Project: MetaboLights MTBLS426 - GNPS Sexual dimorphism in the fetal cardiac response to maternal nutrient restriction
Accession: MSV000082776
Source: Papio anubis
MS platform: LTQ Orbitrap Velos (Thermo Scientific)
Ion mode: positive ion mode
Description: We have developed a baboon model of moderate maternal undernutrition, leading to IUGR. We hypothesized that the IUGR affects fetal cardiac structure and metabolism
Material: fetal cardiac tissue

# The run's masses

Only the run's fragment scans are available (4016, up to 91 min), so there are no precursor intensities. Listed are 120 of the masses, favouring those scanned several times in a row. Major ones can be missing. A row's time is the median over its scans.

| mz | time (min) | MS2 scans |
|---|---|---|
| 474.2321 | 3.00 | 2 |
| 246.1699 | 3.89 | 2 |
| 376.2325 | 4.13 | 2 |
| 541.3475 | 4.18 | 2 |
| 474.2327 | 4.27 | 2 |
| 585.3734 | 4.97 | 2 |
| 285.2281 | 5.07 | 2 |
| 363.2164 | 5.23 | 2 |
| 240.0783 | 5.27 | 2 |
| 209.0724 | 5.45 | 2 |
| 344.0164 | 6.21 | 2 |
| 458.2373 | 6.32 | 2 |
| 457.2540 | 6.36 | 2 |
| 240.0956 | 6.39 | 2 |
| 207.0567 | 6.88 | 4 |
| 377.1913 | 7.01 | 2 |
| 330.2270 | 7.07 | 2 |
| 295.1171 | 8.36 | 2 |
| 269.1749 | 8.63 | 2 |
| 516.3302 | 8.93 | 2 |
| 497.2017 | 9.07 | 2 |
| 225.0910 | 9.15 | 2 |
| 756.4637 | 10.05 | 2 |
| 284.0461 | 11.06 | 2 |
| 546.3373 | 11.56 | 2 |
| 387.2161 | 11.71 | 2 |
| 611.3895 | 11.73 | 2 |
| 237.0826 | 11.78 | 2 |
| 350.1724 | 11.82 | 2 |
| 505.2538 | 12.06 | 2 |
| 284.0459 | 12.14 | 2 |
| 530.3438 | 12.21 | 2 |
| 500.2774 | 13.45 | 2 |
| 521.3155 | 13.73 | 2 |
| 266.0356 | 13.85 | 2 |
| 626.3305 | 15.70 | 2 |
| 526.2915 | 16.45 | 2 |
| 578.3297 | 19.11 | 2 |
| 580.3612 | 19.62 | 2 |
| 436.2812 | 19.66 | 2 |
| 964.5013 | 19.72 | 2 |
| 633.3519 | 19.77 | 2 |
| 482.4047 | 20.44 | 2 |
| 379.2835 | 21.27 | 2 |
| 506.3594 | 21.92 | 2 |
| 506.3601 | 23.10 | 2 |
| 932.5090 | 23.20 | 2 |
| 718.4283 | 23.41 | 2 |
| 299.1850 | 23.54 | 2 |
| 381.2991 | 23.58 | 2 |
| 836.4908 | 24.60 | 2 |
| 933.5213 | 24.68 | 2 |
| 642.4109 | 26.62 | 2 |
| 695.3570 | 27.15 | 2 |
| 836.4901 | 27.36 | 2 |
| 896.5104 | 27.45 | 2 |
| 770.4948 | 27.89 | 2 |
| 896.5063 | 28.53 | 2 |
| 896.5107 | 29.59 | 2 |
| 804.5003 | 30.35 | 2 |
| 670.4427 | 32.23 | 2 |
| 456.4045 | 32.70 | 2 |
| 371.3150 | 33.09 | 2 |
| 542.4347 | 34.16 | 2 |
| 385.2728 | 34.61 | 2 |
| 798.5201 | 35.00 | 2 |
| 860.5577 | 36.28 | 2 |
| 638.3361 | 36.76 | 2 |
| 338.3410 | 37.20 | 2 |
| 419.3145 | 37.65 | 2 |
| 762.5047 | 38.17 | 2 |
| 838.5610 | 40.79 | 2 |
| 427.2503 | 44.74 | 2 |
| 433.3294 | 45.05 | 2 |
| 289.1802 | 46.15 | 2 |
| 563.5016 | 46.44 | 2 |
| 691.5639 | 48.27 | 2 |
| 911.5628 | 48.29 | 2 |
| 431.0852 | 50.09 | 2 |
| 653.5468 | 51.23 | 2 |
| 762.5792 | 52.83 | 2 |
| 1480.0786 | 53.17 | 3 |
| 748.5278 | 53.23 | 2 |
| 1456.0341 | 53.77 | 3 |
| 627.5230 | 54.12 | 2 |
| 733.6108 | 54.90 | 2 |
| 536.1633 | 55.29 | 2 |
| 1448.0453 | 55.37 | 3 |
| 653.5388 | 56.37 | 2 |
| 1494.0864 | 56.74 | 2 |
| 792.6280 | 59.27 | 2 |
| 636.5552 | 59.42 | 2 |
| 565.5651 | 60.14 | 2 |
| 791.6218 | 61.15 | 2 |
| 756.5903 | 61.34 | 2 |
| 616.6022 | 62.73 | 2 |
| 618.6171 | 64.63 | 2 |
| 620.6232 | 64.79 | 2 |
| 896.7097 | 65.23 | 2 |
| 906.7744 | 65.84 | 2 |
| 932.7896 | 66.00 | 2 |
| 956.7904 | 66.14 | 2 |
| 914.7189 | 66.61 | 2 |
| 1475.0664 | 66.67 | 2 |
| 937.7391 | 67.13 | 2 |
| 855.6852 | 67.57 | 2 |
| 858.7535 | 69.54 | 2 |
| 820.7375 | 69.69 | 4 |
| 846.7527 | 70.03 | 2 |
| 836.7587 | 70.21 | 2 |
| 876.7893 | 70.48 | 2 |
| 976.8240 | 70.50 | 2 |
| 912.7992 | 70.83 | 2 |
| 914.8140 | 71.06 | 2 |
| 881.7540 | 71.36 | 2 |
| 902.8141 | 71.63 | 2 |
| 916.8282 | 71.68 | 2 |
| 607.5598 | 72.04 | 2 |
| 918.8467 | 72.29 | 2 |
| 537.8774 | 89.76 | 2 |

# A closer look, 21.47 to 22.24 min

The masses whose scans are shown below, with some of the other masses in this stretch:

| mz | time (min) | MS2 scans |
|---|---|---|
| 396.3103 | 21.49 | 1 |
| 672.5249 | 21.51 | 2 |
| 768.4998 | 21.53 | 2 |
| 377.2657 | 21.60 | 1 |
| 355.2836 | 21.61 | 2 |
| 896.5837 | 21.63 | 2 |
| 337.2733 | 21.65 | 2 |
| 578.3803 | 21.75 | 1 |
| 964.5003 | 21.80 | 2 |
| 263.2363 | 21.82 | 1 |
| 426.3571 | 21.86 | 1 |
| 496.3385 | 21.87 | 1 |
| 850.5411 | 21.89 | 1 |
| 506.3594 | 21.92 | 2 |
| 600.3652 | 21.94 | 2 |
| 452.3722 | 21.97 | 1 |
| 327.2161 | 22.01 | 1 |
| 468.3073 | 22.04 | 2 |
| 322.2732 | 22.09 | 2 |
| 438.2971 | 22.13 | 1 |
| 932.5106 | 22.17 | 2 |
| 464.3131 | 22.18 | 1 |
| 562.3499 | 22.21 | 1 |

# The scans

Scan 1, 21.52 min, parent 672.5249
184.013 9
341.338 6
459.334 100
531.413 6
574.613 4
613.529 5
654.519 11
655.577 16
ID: The ion is C34H74NO11+. A better scan would help confirm this. Much of the strong signal is not assigned to this ion.

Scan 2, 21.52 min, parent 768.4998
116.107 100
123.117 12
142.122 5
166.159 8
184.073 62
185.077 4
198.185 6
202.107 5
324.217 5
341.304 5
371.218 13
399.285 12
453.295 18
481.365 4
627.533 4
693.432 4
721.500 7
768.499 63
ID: Low-mass fragments fit 166.159 C11H20N+, 123.117 C9H15+.

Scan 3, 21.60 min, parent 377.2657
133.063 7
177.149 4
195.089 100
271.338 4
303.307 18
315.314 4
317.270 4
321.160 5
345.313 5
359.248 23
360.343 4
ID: The ion is C21H38NaO4+. This ion alone may not settle the call. Much of the strong signal is not assigned to this ion.

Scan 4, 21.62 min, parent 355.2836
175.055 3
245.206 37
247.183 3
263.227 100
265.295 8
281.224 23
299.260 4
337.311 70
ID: Tentative composition C21H39O4+. A better scan would help confirm this. Much of the strong signal is not assigned to this ion.

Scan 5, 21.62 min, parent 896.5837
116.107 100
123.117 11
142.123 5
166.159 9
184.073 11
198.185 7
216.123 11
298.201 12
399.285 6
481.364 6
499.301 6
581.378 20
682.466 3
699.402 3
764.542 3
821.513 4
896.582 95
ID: Low-mass fragments fit 166.159 C11H20N+, 123.117 C9H15+.

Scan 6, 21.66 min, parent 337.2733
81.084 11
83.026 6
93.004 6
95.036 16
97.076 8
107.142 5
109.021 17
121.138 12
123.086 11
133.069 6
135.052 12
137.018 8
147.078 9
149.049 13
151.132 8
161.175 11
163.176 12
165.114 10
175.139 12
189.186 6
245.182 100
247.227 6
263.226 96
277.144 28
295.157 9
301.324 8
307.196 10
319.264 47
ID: Peaks explained: 319.264 C21H35O2+, 247.227 C14H31O3+. Tentative composition C21H37O3+. Much of the strong signal is not assigned to this ion.

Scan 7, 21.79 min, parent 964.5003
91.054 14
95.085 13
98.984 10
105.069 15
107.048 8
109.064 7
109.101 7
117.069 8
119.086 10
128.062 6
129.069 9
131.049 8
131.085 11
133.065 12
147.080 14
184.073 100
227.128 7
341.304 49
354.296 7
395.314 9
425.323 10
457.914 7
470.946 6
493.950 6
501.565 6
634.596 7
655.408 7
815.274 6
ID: Low-mass fragments fit 131.085 C10H11+, 119.086 C9H11+, 105.069 C8H9+, 95.085 C7H11+, 91.054 C7H7+.

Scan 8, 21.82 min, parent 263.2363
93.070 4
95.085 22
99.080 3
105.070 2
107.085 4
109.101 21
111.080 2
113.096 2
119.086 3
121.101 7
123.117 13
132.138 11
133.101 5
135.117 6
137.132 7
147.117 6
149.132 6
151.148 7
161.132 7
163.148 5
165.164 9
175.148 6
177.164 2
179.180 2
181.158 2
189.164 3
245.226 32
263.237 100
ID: The ion is C18H31O+. Class: Fatty Acyls.

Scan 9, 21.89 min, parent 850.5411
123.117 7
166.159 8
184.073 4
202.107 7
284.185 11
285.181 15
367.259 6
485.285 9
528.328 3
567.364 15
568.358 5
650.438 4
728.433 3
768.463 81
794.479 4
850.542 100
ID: Low-mass fragments fit 166.159 C11H20N+, 123.117 C9H15+.

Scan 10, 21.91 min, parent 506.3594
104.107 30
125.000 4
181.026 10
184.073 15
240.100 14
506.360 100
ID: Assigned ions: 240.100 C8H19NO5P+, 184.073 C5H15NO4P+, 181.026 C5H10O5P+, 104.107 C5H14NO+. [M+H]+ of LPC O-18:2, C26H52NO6P.

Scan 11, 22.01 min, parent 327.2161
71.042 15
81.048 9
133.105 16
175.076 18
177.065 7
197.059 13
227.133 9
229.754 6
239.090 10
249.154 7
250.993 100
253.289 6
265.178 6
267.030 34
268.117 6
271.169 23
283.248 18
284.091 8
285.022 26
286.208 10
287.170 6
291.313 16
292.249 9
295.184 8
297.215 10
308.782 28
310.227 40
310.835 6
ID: Tentative composition C18H31O5+. The call may need more than this one scan. Much of the strong signal is not assigned to this ion.

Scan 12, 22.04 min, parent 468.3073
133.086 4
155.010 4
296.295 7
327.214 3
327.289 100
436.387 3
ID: Fragments: 327.289 C20H39O3+, 296.295 C19H38NO+. lysophosphatidylethanolamine; LPE 17:0; C22H46NO7P; [M+H]+.

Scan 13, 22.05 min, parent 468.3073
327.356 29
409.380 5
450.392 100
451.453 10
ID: Tentative composition C22H47NO7P+. Much of the strong signal is not assigned to this ion.

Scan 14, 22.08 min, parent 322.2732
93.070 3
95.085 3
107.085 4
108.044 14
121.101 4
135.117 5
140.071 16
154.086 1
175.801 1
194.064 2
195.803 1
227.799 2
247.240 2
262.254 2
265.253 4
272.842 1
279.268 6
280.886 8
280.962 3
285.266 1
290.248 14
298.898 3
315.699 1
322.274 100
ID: Peaks explained: 290.248 C19H32NO+, 140.071 C7H10NO2+, 108.044 C6H6NO+. Ion C20H36NO2+, likely [M+H]+ of C20H35NO2; structure open.
Candidates for C20H35NO2 [M+H]+, with the chance of each:
- methyl 3-tetradecyl-1H-pyrrole-2-carboxylate, CCCCCCCCCCCCCCc1cc[nH]c1C(=O)OC (0.16)
- methyl 4-tetradecyl-1H-pyrrole-2-carboxylate, CCCCCCCCCCCCCCc1c[nH]c(C(=O)OC)c1 (0.05)
- not listed (0.79)

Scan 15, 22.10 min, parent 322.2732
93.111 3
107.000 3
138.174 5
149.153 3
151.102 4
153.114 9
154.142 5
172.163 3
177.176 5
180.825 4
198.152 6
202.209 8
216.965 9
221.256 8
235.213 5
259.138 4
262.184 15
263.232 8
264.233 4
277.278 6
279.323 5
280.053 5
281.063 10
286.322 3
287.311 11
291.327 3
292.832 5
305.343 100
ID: Tentative composition C20H36NO2+. Much of the strong signal is not assigned to this ion.

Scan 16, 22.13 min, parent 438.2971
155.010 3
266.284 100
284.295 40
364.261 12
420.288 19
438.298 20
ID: Fragment formulas: 284.295 C18H38NO+, 266.284 C18H36N+. LPE O-16:1, C21H44NO6P, [M+H]+ (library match). The chain is known only by its carbons and double bonds.

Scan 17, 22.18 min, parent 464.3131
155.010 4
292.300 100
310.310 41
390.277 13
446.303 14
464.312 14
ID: [M+H]+ of LPE O-18:2, C23H46NO6P.

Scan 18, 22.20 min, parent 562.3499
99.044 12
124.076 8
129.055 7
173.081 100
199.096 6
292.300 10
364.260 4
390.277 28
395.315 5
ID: Ranked ion formulas (unconfirmed): C28H53NO8P+ 0.33; C35H48NO5+ 0.14.

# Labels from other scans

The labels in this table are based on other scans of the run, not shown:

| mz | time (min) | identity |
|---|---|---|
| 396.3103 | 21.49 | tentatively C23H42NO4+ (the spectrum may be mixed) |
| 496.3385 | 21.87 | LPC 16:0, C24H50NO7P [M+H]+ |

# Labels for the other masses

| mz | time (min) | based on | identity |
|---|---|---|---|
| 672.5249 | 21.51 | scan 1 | probably C34H74NO11+ (the spectrum may be mixed) |
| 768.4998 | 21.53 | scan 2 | unassigned |
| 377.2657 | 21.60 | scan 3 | probably C21H38NaO4+ (the spectrum may be mixed) |
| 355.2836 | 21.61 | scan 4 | tentatively C21H39O4+ (the spectrum may be mixed) |
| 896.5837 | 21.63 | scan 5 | unassigned |
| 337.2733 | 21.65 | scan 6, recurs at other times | tentatively C21H37O3+ (the spectrum may be mixed) (perhaps background, or a peak's tail) |
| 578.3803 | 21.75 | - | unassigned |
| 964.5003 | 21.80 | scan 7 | unassigned |
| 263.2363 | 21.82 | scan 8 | C18H31O+ |
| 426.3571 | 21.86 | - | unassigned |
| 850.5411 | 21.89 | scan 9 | unassigned |
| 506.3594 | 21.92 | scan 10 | LPC O-18:2, C26H52NO6P [M+H]+ |
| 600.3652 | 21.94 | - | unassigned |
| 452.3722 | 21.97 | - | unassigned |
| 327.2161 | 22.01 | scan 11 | tentatively C18H31O5+ (the spectrum may be mixed) |
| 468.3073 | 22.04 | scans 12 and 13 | LPE 17:0, C22H46NO7P [M+H]+ |
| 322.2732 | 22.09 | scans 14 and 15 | probably C20H35NO2 [M+H]+ |
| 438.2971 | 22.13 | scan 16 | putatively LPE O-16:1, C21H44NO6P [M+H]+ |
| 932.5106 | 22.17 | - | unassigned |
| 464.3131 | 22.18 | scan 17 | LPE O-18:2, C23H46NO6P [M+H]+ |
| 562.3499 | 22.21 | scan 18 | unassigned |